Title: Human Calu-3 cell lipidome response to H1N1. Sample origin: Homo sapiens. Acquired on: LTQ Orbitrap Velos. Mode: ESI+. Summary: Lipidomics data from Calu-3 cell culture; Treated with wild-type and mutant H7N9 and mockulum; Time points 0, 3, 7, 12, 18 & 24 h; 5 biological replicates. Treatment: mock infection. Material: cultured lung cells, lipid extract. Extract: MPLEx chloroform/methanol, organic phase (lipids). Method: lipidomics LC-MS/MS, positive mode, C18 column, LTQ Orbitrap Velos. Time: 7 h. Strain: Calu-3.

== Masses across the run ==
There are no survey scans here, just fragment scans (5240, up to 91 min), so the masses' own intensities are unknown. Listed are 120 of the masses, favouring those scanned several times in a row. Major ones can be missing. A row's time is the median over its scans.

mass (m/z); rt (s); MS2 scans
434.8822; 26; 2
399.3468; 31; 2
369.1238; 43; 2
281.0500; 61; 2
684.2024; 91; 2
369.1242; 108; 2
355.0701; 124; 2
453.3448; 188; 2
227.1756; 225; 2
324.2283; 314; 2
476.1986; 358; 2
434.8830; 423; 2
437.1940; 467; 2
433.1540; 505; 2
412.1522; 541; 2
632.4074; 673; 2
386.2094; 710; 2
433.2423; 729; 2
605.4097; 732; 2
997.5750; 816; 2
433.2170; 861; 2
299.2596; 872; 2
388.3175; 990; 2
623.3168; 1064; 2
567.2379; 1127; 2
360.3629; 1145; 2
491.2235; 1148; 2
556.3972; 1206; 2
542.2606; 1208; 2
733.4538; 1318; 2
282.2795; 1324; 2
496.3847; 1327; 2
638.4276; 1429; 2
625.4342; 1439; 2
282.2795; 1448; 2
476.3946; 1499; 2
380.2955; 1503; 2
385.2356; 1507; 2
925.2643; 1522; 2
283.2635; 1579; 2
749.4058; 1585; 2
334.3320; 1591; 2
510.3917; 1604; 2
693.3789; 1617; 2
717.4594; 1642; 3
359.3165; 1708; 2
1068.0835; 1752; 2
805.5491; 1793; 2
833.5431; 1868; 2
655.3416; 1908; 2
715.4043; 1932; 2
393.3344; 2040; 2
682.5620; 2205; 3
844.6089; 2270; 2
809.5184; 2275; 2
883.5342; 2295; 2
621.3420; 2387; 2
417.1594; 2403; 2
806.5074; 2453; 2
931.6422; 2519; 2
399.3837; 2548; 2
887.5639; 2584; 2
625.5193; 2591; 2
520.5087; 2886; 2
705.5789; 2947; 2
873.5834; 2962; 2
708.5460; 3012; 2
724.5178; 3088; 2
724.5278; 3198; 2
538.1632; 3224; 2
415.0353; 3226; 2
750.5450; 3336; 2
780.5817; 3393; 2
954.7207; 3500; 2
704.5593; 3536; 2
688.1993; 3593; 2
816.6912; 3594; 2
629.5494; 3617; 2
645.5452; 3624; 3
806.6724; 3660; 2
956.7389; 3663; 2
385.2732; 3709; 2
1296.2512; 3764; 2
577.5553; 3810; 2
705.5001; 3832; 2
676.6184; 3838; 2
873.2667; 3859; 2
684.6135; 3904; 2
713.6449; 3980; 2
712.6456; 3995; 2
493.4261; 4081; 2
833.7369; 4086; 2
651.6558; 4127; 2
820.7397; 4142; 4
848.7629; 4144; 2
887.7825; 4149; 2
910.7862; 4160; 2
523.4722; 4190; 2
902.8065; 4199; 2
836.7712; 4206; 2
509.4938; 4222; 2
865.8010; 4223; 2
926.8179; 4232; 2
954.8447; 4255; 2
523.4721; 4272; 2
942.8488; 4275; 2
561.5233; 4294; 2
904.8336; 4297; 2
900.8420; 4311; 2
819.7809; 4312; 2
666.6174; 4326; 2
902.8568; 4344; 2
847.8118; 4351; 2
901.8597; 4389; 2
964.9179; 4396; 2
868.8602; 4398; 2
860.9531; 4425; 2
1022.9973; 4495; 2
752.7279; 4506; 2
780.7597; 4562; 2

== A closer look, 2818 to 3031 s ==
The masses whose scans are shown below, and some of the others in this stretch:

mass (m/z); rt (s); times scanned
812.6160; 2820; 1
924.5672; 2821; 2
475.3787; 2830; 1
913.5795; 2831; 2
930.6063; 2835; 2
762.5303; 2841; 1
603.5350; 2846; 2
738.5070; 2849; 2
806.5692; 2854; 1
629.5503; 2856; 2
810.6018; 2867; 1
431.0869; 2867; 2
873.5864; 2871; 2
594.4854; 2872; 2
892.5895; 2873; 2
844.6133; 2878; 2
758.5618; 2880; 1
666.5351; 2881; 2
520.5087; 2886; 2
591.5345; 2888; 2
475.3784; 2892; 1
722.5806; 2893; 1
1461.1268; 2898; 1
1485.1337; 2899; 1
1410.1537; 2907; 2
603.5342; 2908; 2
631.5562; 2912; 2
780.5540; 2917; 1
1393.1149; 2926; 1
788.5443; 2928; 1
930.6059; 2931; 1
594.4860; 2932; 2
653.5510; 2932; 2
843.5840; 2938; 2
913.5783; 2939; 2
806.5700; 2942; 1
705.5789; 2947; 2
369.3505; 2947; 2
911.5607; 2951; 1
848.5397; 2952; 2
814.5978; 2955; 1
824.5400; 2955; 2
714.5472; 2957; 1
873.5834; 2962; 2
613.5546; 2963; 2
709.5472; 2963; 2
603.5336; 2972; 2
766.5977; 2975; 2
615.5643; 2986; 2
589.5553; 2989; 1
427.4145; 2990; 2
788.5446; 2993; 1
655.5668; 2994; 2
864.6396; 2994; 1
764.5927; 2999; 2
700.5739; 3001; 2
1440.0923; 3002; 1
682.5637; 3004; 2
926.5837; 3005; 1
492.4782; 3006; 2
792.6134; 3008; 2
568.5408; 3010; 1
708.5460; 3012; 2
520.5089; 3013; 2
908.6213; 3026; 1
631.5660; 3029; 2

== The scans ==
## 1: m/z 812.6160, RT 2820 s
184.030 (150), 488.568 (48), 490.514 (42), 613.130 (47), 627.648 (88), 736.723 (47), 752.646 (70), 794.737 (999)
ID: Best ion formula, uncertain: C46H87NO8P+. Some main peaks are unassigned, so the spectrum may be mixed.

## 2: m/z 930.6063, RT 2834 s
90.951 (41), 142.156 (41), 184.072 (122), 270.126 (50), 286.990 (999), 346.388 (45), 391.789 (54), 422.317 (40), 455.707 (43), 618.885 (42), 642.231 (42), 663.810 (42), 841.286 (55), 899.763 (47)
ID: A weak lead: PI 40:5, C49H85O13P, [M+NH4]+. A better scan would help confirm this.

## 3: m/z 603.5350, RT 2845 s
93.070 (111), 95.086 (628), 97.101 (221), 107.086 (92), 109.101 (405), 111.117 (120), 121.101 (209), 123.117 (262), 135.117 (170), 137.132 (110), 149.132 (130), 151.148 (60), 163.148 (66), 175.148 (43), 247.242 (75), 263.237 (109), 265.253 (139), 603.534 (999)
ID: Fragment formulas: 109.101 C8H13+, 95.086 C7H11+. Likely formula C39H72O5 ([M+H-H2O]+, ion C39H71O4+). Class: Glycerolipids.

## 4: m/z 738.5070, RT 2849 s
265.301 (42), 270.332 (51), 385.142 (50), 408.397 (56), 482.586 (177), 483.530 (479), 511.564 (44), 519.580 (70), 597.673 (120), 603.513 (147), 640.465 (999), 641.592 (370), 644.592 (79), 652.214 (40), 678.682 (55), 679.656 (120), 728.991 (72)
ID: Ion formula C41H73NO8P+; adduct and structure open. A better scan would help confirm this.

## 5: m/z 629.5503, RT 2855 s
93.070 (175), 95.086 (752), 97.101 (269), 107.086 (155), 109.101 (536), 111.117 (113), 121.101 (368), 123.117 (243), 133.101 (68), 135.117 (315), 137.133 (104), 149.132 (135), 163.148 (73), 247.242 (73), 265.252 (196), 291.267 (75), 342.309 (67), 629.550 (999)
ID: Assigned ions: 135.117 C10H15+, 121.101 C9H13+, 109.101 C8H13+, 95.086 C7H11+. Best ion formula, uncertain: C41H73O4+.

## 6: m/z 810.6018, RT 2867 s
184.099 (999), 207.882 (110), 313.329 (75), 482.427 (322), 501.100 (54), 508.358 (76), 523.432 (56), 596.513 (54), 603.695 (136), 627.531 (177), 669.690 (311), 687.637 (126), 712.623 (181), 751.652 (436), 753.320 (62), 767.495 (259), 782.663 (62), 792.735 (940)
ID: Best ion formula, uncertain: C46H85NO8P+. Some main peaks are unassigned, so the spectrum may be mixed.

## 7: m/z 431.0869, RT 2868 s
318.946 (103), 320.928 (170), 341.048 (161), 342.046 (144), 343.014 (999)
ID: Reads as inorganic or metal-containing ion. A better scan would help confirm this.

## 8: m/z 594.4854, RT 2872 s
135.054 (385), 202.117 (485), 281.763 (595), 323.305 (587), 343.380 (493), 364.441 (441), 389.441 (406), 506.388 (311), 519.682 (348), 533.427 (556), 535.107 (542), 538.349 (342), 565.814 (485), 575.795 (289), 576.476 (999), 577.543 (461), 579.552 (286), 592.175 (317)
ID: Ion formula C32H69NO6P+; adduct and structure open. A better scan would help confirm this.

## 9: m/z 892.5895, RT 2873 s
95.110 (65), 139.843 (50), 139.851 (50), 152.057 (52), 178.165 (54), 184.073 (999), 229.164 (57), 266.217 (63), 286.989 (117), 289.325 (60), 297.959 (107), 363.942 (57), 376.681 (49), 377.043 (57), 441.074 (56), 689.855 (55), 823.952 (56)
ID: Formula only (level 4): ion C53H83NO8P+; adduct uncertain.

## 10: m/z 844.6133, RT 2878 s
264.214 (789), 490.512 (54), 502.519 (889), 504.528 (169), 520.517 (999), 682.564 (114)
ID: Ion formula C46H86NO12+; adduct and structure open. A better scan would help confirm this.

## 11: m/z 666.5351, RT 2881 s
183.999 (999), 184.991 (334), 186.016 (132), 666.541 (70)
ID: Best ion formula, uncertain: C36H75NO7P+. What was isolated is the M+2 isotope of that ion.

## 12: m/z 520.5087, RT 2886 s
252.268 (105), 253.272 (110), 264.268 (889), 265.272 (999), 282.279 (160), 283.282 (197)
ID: Peaks explained: 282.279 C18H36NO+, 264.268 C18H34N+, 252.268 C17H34N+. Cer 18:1;O2/16:0, C34H67NO3, [M+H-H2O]+; ceramide by its class-specific fragments.

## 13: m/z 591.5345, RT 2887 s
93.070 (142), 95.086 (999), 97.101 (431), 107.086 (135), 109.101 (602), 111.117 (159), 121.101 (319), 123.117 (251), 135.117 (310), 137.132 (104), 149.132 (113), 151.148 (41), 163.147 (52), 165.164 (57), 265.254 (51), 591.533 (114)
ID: Assigned product ions: 109.101 C8H13+, 95.086 C7H11+. Likely formula C38H72O5 ([M+H-H2O]+, ion C38H71O4+). Class: Glycerolipids.

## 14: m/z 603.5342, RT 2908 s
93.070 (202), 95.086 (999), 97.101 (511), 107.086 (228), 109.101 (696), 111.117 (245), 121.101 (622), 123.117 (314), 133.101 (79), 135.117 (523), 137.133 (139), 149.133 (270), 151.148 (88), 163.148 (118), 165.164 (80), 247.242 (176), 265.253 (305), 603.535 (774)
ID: Peaks explained: 121.101 C9H13+, 109.101 C8H13+, 95.086 C7H11+. Likely formula C39H72O5 ([M+H-H2O]+, ion C39H71O4+). Class: Glycerolipids.

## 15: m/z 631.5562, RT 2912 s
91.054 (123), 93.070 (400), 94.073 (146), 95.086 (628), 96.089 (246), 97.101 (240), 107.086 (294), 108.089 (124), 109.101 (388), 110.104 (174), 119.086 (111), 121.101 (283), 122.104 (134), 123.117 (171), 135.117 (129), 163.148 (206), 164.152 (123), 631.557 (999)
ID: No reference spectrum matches. Formula candidates: C43H71N2O+, score 0.11. Low-mass fragments fit 121.101 C9H13+, 109.101 C8H13+, 107.086 C8H11+, 95.086 C7H11+, 93.070 C7H9+.

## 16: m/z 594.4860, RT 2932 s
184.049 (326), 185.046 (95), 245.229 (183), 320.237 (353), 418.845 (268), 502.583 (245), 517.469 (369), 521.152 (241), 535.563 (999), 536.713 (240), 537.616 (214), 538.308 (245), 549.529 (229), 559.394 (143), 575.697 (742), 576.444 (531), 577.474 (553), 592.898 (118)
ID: Ion formula C32H69NO6P+; adduct and structure open. A better scan would help confirm this.

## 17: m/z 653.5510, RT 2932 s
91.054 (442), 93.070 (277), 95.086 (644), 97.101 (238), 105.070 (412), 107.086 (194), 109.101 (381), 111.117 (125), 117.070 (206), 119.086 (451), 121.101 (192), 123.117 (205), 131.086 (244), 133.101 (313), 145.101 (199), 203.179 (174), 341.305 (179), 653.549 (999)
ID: Fragment formulas: 119.086 C9H11+, 95.086 C7H11+. Ion formula C43H73O4+; adduct and structure open. Class: Glycerolipids.

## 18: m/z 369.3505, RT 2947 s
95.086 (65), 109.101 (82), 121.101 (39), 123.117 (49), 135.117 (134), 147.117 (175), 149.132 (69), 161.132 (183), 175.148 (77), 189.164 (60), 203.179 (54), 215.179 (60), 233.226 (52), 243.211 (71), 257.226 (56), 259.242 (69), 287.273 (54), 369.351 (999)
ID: Assigned ions: 243.211 C18H27+, 175.148 C13H19+, 161.132 C12H17+, 147.117 C11H15+, 135.117 C10H15+, 109.101 C8H13+. Ion formula C27H45+; adduct and structure open. Class: Steroids and steroid derivatives.

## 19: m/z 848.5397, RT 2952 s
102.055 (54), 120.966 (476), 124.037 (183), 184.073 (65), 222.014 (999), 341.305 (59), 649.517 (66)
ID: Best ion formula, uncertain: C45H80NNaO10P+.
Possible structures for C45H80NO10P [M+Na]+ (probability):
- 0.37 CCCCCC=CCC=CCC=CCC=CCCCC(=O)OC(COC(=O)CCCCCCCCCCCCCCCCC)COP(=O)(O)OCCNCC(=O)O
- 0.63 none of these

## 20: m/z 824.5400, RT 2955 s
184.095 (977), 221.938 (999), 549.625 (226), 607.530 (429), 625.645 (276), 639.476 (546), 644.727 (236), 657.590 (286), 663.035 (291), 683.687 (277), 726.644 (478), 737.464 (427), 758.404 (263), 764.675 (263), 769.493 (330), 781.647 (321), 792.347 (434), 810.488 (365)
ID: Ion formula C43H80NNaO10P+; adduct and structure open. A better scan would help confirm this.

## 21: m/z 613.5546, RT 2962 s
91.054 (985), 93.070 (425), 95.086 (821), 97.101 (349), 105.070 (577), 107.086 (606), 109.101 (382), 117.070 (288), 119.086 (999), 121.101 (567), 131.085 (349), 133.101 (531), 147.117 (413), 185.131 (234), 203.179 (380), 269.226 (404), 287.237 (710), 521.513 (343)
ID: Fragment formulas: 119.086 C9H11+, 95.086 C7H11+, 91.054 C7H7+. Best ion formula, uncertain: C41H73O3+.
Possible structures for C41H72O3 [M+H]+ (probability):
- 0.09 CCCCCC=CCC=CCC=CCC=CCCCC(=O)OC(=O)CCCCCCCCCCCCCCCCCCCC (in silico)
- 0.03 CCCCCC=CCC=CCC=CCC=CCCCC(=O)OCC(=O)CCCCCCCCCCCCCCCCCCC (in silico)
- 0.03 CCCCCC=CCC=CCC=CCC=CCCCC(=O)OCCCCCCCCCCCCCCCCCCCCC=O (in silico)
- 0.85 none of these

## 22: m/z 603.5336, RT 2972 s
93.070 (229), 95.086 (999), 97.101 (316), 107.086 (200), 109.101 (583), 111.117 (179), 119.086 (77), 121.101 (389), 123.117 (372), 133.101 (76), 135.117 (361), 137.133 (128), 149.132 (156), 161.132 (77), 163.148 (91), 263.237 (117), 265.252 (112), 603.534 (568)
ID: Fragment formulas: 135.117 C10H15+, 123.117 C9H15+, 121.101 C9H13+, 109.101 C8H13+, 97.101 C7H13+, 95.086 C7H11+. Likely formula C39H72O5 ([M+H-H2O]+, ion C39H71O4+). Class: Glycerolipids.

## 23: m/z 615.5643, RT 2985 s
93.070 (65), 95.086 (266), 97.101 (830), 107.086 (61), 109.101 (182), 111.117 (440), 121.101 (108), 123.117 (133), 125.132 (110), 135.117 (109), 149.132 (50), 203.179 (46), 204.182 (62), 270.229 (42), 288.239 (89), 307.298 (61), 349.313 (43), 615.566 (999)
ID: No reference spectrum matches. No confident formula. Low-mass fragments fit 123.117 C9H15+, 111.117 C8H15+, 109.101 C8H13+, 97.101 C7H13+, 95.086 C7H11+.

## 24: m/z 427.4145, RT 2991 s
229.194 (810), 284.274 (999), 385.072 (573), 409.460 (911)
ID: Best ion formula, uncertain: C27H55O3+. This ion alone may not settle the call.

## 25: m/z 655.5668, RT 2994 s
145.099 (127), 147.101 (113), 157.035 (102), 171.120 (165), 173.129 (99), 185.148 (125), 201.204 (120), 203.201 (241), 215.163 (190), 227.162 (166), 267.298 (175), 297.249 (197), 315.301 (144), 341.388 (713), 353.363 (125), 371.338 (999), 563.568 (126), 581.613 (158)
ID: Assigned product ions: 203.201 C12H27O2+, 147.101 C7H15O3+. Best ion formula, uncertain: C43H75O4+.

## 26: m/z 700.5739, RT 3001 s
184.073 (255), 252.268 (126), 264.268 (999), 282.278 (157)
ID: Assigned product ions: 282.278 C18H36NO+, 264.268 C18H34N+, 252.268 C17H34N+. Lipid: HexCer 18:1;O2/16:0 (C40H77NO8, [M+H]+).

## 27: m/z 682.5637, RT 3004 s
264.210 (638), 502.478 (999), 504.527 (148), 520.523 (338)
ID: Ion formula C40H76NO7+; adduct and structure open. A better scan would help confirm this.

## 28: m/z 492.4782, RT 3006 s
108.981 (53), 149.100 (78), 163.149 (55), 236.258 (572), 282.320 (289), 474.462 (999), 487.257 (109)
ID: Ion formula C32H62NO2+; adduct and structure open. A better scan would help confirm this.

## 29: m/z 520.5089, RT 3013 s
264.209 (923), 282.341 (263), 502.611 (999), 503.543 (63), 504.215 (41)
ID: Ion formula C34H66NO2+; adduct and structure open. A better scan would help confirm this.

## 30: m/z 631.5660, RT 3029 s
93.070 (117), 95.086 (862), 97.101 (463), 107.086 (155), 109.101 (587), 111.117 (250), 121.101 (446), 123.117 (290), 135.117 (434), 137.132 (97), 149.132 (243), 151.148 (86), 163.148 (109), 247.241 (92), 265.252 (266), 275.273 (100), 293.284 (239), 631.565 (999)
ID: Fragments: 121.101 C9H13+, 109.101 C8H13+, 97.101 C7H13+, 95.086 C7H11+. Best ion formula, uncertain: C41H75O4+.

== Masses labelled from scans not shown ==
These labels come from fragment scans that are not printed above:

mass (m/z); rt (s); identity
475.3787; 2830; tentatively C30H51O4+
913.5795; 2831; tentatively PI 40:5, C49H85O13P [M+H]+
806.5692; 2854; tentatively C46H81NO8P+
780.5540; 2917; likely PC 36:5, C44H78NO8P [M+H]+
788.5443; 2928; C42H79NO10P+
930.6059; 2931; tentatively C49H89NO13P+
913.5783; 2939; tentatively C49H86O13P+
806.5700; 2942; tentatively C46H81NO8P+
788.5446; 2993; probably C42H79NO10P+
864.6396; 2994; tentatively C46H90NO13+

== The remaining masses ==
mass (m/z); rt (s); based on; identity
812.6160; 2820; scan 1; tentatively C46H87NO8P+ (the spectrum may be mixed)
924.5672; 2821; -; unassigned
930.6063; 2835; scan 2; tentatively PI 40:5, C49H85O13P [M+NH4]+
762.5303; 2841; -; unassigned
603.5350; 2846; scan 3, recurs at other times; probably C39H72O5 [M+H-H2O]+ (perhaps background, or a peak's tail)
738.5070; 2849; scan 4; probably C41H73NO8P+
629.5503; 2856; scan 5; tentatively C41H73O4+
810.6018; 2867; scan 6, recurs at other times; tentatively C46H85NO8P+ (the spectrum may be mixed) (perhaps background, or a peak's tail)
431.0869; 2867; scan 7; probably an inorganic or metal-containing ion
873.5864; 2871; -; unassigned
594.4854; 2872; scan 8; probably C32H69NO6P+
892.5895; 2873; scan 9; C53H83NO8P+
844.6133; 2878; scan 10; probably C46H86NO12+
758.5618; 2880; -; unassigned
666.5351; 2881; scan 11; perhaps an isotope peak of C36H75NO7P+
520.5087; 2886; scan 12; Cer 18:1;O2/16:0, C34H67NO3 [M+H-H2O]+
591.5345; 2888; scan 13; probably C38H72O5 [M+H-H2O]+
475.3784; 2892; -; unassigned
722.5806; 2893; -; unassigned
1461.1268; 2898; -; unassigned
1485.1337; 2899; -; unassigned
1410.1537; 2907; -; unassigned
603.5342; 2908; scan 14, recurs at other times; probably C39H72O5 [M+H-H2O]+ (perhaps background, or a peak's tail)
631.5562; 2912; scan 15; unassigned
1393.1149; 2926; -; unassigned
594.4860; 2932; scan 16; probably C32H69NO6P+
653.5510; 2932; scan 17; C43H73O4+
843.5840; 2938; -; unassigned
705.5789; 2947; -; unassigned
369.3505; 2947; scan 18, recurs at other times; C27H45+ (perhaps background, or a peak's tail)
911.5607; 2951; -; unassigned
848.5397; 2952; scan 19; tentatively C45H80NNaO10P+
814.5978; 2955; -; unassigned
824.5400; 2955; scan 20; probably C43H80NNaO10P+
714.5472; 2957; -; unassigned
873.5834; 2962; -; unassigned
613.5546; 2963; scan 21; tentatively C41H73O3+
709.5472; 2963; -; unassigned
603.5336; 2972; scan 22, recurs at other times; probably C39H72O5 [M+H-H2O]+ (perhaps background, or a peak's tail)
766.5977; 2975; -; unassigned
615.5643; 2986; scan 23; unassigned
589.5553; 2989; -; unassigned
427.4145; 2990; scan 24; tentatively C27H55O3+
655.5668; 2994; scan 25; tentatively C43H75O4+
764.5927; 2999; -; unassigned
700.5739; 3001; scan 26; HexCer 18:1;O2/16:0, C40H77NO8 [M+H]+
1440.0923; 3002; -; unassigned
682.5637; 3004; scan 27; probably C40H76NO7+
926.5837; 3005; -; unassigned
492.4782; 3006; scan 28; probably C32H62NO2+
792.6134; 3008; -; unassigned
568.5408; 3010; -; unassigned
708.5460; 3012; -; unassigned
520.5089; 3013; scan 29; probably C34H66NO2+
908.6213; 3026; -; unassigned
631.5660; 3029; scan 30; tentatively C41H75O4+